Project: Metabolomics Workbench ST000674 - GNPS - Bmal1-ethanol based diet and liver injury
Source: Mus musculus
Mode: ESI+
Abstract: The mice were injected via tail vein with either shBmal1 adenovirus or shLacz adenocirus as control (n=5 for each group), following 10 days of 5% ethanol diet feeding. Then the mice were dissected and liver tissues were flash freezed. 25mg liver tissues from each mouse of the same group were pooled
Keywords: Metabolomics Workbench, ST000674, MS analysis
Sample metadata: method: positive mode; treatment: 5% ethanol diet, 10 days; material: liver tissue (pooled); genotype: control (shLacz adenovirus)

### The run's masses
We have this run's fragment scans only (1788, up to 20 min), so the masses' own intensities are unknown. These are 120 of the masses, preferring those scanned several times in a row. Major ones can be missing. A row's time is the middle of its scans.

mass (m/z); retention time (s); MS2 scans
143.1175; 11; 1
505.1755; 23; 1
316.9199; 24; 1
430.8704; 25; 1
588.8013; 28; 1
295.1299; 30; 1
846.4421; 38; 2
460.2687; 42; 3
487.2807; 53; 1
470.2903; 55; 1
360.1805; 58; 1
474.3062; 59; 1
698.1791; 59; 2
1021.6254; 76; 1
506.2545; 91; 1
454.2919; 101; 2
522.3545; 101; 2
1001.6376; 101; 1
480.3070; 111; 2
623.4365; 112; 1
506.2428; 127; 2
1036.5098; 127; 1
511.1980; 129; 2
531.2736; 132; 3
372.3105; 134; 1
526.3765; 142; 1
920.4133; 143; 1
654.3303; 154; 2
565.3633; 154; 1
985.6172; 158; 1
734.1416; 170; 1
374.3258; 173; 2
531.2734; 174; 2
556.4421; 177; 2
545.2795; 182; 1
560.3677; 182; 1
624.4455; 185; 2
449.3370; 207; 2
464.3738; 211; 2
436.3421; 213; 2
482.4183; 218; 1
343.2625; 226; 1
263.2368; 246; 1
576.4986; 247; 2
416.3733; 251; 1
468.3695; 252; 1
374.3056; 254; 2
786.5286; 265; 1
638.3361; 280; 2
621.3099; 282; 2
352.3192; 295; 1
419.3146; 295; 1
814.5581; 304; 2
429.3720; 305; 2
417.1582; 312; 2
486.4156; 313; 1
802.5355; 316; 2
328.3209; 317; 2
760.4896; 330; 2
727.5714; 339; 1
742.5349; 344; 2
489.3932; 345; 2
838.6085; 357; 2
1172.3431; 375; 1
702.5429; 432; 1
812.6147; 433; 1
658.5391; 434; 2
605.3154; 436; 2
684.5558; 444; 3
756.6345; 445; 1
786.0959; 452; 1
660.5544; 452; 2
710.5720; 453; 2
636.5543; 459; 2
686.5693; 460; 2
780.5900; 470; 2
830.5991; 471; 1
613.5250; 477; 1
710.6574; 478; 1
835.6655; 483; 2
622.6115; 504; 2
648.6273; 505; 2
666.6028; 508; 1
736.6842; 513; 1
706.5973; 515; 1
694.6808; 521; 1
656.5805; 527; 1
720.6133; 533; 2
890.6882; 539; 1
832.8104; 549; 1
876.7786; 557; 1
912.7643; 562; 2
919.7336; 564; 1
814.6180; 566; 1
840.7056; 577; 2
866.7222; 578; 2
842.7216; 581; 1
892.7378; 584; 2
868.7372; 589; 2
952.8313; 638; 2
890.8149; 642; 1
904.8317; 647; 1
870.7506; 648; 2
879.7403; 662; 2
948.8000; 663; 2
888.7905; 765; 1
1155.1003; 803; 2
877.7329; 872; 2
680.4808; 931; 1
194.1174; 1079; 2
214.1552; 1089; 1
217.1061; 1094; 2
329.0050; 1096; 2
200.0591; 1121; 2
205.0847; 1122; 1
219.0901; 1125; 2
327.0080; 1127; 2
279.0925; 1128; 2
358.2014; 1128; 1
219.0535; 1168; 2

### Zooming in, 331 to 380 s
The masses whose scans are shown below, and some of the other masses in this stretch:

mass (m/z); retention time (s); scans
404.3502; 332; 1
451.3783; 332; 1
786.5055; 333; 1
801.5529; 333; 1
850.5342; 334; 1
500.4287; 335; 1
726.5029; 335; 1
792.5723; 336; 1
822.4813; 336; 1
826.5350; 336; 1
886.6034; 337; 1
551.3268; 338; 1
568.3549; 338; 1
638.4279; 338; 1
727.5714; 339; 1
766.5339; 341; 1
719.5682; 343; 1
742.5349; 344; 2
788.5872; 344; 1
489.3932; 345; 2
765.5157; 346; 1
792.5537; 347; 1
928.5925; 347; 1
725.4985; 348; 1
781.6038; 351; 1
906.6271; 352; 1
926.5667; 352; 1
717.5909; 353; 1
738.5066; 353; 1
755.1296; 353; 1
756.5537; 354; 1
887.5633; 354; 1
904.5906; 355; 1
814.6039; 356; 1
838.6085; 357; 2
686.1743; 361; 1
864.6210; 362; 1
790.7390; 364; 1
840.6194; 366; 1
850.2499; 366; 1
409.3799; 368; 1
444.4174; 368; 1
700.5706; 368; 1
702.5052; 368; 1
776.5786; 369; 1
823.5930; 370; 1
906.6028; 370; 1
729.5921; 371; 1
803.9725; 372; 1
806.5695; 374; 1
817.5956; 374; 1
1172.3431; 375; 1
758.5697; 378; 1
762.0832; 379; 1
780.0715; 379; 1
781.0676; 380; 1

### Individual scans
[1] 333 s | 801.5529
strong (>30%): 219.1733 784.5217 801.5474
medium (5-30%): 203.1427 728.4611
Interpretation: [M+NH4]+ of C48H69N3O6; best candidate, uncertain: Irganox 3114, CC(C)(C)c1cc(Cn2c(=O)n(Cc3cc(C(C)(C)C)c(O)c(C(C)(C)C)c3)c(=O)n(Cc3cc(C(C)(C)C)c(O)c(C(C)(C)C)c3)c2=O)cc(C(C)(C)C)c1O. Estimated probability 0.66. Class: Benzene and substituted derivatives.
Ranked candidates for C48H69N3O6 [M+NH4]+:
- Irganox 3114, CC(C)(C)c1cc(Cn2c(=O)n(Cc3cc(C(C)(C)C)c(O)c(C(C)(C)C)c3)c(=O)n(Cc3cc(C(C)(C)C)c(O)c(C(C)(C)C)c3)c2=O)cc(C(C)(C)C)c1O 66%
- something else 34%
Fragment ions:
- 801.5474: precursor
- 784.5217: C48H70N3O6+ (NH3 lost)
- 728.4611: C44H62N3O6+ (C4H11N lost)
- 203.1427: C14H19O+

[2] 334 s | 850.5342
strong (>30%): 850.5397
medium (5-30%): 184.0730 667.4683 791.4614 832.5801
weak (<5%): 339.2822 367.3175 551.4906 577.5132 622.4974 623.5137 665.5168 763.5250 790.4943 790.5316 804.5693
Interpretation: Likely formula C48H78NO8P ([M+Na]+, ion C48H78NNaO8P+). Estimated probability 0.85. Class: Glycerophospholipids.
Fragment ions:
- 850.5397: precursor
- 791.4614: C45H69NaO8P+ (C3H9N lost)
- 367.3175: C21H44NaO3+

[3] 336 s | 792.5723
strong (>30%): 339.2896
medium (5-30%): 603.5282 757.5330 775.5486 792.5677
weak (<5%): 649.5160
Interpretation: Likely formula C42H79O10P ([M+NH4]+, ion C42H83NO10P+). Estimated probability 0.97.
Fragment ions:
- 792.5677: precursor
- 775.5486: C42H80O10P+ (NH3 lost)
- 339.2896: C21H39O3+

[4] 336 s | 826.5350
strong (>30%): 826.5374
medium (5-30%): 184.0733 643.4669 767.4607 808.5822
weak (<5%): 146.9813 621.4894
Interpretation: The ion is C46H78NNaO8P+. Estimated probability 0.99. Class: Glycerophospholipids.
Fragment ions:
- 826.5374: precursor
- 767.4607: C43H69NaO8P+ (C3H9N lost)
- 146.9813: C2H5NaO4P+

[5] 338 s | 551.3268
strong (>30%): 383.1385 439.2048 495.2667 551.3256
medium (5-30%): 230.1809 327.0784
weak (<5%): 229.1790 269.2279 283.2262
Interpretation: [M+H]+ of C34H47O4P; best candidate, uncertain: bis(2,4-ditert-butylphenyl) phenyl phosphate, CC(C)(C)c1ccc(OP(=O)(Oc2ccccc2)Oc2ccc(C(C)(C)C)cc2C(C)(C)C)c(C(C)(C)C)c1. Estimated probability 0.55. Class: Organic phosphoric acids and derivatives.
Ranked candidates for C34H47O4P [M+H]+:
- bis(2,4-ditert-butylphenyl) phenyl phosphate, CC(C)(C)c1ccc(OP(=O)(Oc2ccccc2)Oc2ccc(C(C)(C)C)cc2C(C)(C)C)c(C(C)(C)C)c1 55%
- something else 45%
Fragment ions:
- 551.3256: precursor
- 495.2667: C30H40O4P+ (C4H8 lost)
- 439.2048: C26H32O4P+
- 383.1385: C22H24O4P+
- 327.0784: C18H16O4P+

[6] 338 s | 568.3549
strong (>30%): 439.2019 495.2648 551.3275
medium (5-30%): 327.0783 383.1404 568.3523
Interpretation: Elutes with scan 5, and together they fit one molecule, C34H47O4P, as [M+H]+ there and [M+NH4]+ here. The ion is then C34H51NO4P+.
Ranked candidates for C34H47O4P [M+NH4]+:
- bis(2,4-ditert-butylphenyl) phenyl phosphate, CC(C)(C)c1ccc(OP(=O)(Oc2ccccc2)Oc2ccc(C(C)(C)C)cc2C(C)(C)C)c(C(C)(C)C)c1 22%
- CC(C)(C)c1ccc(OP(=O)(Oc2ccc(C(C)(C)C)cc2)Oc2ccc(C(C)(C)C)cc2C(C)(C)C)cc1 (in silico) 12%
- something else 66%
Fragment ions:
- 568.3523: precursor
- 551.3275: C34H48O4P+ (NH3 lost)
- 495.2648: C30H40O4P+ (C4H11N lost)
- 439.2019: C26H32O4P+
- 383.1404: C22H24O4P+
- 327.0783: C18H16O4P+

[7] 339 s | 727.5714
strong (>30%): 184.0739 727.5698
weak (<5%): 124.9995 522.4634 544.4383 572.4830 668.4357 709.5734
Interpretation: [M+H]+ of SM 36:3;O2, C41H79N2O6P (rule-based lipid annotation).
Fragment ions:
- 727.5698: precursor
- 522.4634: C29H65NO4P+
- 184.0739: C5H15NO4P+

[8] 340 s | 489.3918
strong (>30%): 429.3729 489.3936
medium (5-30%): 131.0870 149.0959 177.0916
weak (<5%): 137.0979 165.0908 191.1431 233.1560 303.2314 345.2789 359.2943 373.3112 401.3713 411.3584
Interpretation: The ion is C31H53O4+. Estimated probability 0.98.
Fragment ions:
- 489.3936: precursor
- 429.3729: C29H49O2+ (C2H4O2 lost)
- 373.3112: C25H41O2+
- 191.1431: C13H19O+
- 177.0916: C11H13O2+
- 165.0908: C10H13O2+
- 149.0959: C10H13O+

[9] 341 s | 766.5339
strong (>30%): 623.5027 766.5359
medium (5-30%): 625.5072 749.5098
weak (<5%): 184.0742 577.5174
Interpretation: Ion formula probably C43H77NO8P+. Estimated probability 0.65.
Fragment ions:
- 766.5359: precursor
- 749.5098: C43H74O8P+ (NH3 lost)

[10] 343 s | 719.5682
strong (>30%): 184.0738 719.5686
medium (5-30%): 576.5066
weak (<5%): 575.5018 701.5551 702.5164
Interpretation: Ion formula probably C39H80N2O7P+. Estimated probability 0.65.
Fragment ions:
- 719.5686: precursor
- 701.5551: C39H78N2O6P+ (H2O lost)
- 184.0738: C5H15NO4P+

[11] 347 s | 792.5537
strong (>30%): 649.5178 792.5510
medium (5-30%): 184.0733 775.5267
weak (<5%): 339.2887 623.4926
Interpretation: Ion formula probably C45H79NO8P+. A better scan would help confirm this. Estimated probability 0.69.
Fragment ions:
- 792.5510: precursor
- 775.5267: C45H76O8P+ (NH3 lost)
- 339.2887: C21H39O3+
- 184.0733: C5H15NO4P+

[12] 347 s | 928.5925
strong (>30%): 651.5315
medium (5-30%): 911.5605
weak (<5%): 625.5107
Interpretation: Lipid: PI 40:6 (C49H83O13P, [M+NH4]+).
Fragment ions:
- 911.5605: C49H84O13P+ (NH3 lost)

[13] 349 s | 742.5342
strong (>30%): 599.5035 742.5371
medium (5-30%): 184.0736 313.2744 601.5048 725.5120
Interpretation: Ion formula probably C41H77NO8P+. Estimated probability 0.89.
Fragment ions:
- 742.5371: precursor
- 725.5120: C41H74O8P+ (NH3 lost)
- 599.5035: C39H67O4+
- 313.2744: C19H37O3+
- 184.0736: C5H15NO4P+

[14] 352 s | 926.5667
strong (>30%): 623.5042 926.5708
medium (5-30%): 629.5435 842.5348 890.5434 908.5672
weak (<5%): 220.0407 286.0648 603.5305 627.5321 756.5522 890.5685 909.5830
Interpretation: Ion formula probably C47H86NNaO13P+. Another ion of the same compound would help confirm this. Estimated probability 0.80.
Fragment ions:
- 926.5708: precursor
- 908.5672: C47H84NNaO12P+ (H2O lost)

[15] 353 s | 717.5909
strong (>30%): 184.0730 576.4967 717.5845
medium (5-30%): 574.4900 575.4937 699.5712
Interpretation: Candidate ion formulas, none certain: C40H82N2O6P+ 0.18.

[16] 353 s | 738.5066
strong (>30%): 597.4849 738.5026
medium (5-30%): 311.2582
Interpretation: Lipid: PE 36:5 (C41H72NO8P, [M+H]+).
Fragment ions:
- 738.5026: precursor
- 311.2582: C19H35O3+

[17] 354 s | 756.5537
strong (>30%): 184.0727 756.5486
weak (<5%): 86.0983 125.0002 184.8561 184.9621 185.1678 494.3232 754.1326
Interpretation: [M+H]+ of PC 34:3, C42H78NO8P (rule-based lipid annotation).
Fragment ions:
- 756.5486: precursor
- 494.3232: C24H49NO7P+
- 184.0727: C5H15NO4P+
- 125.0002: C2H6O4P+

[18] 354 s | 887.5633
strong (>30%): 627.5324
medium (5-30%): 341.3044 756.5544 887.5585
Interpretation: Likely formula C47H83O13P ([M+H]+, ion C47H84O13P+). Estimated probability 0.91. Class: Glycerophospholipids.
Fragment ions:
- 887.5585: precursor
- 627.5324: C41H71O4+
- 341.3044: C21H41O3+

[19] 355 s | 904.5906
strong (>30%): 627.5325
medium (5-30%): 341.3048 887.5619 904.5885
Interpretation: Appears at about the same time as scan 18, and the two masses fit one molecule, C47H83O13P, as [M+H]+ there and [M+NH4]+ here. The ion is then C47H87NO13P+.
Fragment ions:
- 904.5885: precursor
- 887.5619: C47H84O13P+ (NH3 lost)
- 627.5325: C41H71O4+
- 341.3048: C21H41O3+

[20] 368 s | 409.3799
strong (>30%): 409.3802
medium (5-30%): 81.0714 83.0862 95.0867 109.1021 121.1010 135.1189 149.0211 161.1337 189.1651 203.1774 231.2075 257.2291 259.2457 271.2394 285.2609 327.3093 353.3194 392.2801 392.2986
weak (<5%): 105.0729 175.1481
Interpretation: Ion formula probably C30H49+. The call may need more than this one scan.

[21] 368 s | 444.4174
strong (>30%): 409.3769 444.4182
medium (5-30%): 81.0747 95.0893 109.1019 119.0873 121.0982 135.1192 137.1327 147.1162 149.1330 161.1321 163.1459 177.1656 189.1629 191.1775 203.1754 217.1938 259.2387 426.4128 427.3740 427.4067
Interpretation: The ion is C30H54NO+. A better scan would help confirm this.

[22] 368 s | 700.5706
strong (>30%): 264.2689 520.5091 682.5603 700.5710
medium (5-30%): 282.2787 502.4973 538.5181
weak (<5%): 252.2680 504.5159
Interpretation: [M+H]+ of HexCer 18:1;O2/16:0, C40H77NO8 (rule-based lipid annotation).
Fragment ions:
- 700.5710: precursor
- 682.5603: C40H76NO7+ (H2O lost)
- 538.5181: C34H68NO3+
- 520.5091: C34H66NO2+
- 502.4973: C34H64NO+
- 282.2787: C18H36NO+
- 264.2689: C18H34N+
- 252.2680: C17H34N+

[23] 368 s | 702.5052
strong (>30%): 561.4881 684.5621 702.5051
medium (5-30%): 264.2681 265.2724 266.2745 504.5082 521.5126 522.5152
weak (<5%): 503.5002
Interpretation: PE 33:2, C38H72NO8P, [M+H]+; phosphatidylethanolamine by its class-specific fragments.
Fragment ions:
- 702.5051: precursor
- 561.4881: C36H65O4+
- 264.2681: C18H34N+

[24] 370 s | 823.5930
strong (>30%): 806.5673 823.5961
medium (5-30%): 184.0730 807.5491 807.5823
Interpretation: A weak lead: PC 38:6, C46H80NO8P, [M+NH4]+. Estimated probability 0.53.
Fragment ions:
- 823.5961: precursor
- 807.5823: C46H82NO8P+•
- 806.5673: C46H81NO8P+ (NH3 lost)
- 184.0730: C5H15NO4P+

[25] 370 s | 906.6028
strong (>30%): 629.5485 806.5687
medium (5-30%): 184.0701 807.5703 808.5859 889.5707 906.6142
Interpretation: The ion is C47H89NO13P+. Estimated probability 1.00. Class: Glycerophospholipids.
Fragment ions:
- 906.6142: precursor
- 808.5859: C46H83NO8P+
- 806.5687: C46H81NO8P+
- 629.5485: C41H73O4+

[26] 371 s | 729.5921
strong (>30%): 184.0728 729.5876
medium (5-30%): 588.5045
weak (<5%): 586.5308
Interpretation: sphingomyelin; SM 36:2;O2; C41H81N2O6P; [M+H]+.
Fragment ions:
- 729.5876: precursor
- 586.5308: C35H73NO3P+
- 184.0728: C5H15NO4P+

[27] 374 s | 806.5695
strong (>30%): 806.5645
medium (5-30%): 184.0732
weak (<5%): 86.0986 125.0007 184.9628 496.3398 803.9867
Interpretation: Elutes with scan 24, and the two masses fit one molecule, C46H80NO8P, as [M+NH4]+ there and [M+H]+ here. phosphatidylcholine; PC 38:6; C46H80NO8P; [M+H]+.
Fragment ions:
- 806.5645: precursor
- 184.0732: C5H15NO4P+
- 125.0007: C2H6O4P+

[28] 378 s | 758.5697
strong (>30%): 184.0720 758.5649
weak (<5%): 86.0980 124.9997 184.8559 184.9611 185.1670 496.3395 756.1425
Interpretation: Level 3: PC 34:2 | C42H80NO8P | [M+H]+.
Fragment ions:
- 758.5649: precursor
- 496.3395: C24H51NO7P+
- 124.9997: C2H6O4P+

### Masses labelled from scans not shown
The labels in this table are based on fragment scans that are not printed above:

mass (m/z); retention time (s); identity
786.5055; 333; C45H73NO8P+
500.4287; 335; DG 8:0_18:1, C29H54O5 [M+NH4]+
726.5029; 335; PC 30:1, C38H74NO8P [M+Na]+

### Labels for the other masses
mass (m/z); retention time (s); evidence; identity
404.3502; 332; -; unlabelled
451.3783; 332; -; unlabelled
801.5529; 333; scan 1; tentatively Irganox 3114, C48H69N3O6 [M+NH4]+, usually a lab contaminant
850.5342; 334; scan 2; probably C48H78NO8P [M+Na]+
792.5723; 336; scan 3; probably C42H79O10P [M+NH4]+
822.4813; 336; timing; probably [M+K]+ of the molecule that gives 801.5529 (tentatively Irganox 3114), usually a lab contaminant
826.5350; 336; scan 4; C46H78NNaO8P+
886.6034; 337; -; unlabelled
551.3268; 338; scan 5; tentatively bis(2,4-ditert-butylphenyl) phenyl phosphate, C34H47O4P [M+H]+, usually a lab contaminant
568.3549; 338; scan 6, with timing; probably [M+NH4]+ of the molecule that gives 551.3268 (tentatively bis(2,4-ditert-butylphenyl) phenyl phosphate), usually a lab contaminant
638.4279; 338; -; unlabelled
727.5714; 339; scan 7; SM 36:3;O2, C41H79N2O6P [M+H]+
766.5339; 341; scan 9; tentatively C43H77NO8P+
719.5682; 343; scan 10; tentatively C39H80N2O7P+
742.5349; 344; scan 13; tentatively C41H77NO8P+
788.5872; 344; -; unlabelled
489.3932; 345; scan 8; C31H53O4+
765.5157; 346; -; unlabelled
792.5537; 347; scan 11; tentatively C45H79NO8P+
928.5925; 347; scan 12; PI 40:6, C49H83O13P [M+NH4]+
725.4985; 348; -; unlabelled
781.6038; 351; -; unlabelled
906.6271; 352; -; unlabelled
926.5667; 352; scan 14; tentatively C47H86NNaO13P+
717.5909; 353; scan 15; unlabelled
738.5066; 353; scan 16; PE 36:5, C41H72NO8P [M+H]+
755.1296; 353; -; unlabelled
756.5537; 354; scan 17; PC 34:3, C42H78NO8P [M+H]+
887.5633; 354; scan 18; probably C47H83O13P [M+H]+
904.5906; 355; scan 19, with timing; probably [M+NH4]+ of the molecule that gives 887.5633 (C47H83O13P)
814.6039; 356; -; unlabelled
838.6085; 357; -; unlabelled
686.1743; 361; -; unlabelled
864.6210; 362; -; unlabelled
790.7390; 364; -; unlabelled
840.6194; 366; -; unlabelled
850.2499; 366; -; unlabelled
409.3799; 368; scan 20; tentatively C30H49+
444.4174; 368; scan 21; probably C30H54NO+
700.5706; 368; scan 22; HexCer 18:1;O2/16:0, C40H77NO8 [M+H]+
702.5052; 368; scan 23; PE 33:2, C38H72NO8P [M+H]+
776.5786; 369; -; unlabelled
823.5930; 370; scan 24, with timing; probably [M+NH4]+ of the molecule that gives 806.5695 (PC 38:6)
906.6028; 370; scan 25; C47H89NO13P+
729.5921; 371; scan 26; SM 36:2;O2, C41H81N2O6P [M+H]+
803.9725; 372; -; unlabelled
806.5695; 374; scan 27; PC 38:6, C46H80NO8P [M+H]+
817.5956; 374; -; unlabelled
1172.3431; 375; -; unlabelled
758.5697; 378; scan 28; PC 34:2, C42H80NO8P [M+H]+
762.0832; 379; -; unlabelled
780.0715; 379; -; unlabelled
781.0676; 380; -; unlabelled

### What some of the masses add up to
- At 333 s, 2 masses probably come from one molecule, tentatively Irganox 3114 (C48H69N3O6), usually a lab contaminant: 801.5529 [M+NH4]+ and 822.4813 [M+K]+.
- At 338 s, 2 masses probably come from one molecule, tentatively bis(2,4-ditert-butylphenyl) phenyl phosphate (C34H47O4P), usually a lab contaminant: 551.3268 [M+H]+ and 568.3549 [M+NH4]+.
- At 354 s, 2 masses probably come from one molecule, C47H83O13P: 887.5633 [M+H]+ and 904.5906 [M+NH4]+.
- At 374 s, 2 masses probably come from one molecule, PC 38:6 (C46H80NO8P): 806.5695 [M+H]+ and 823.5930 [M+NH4]+.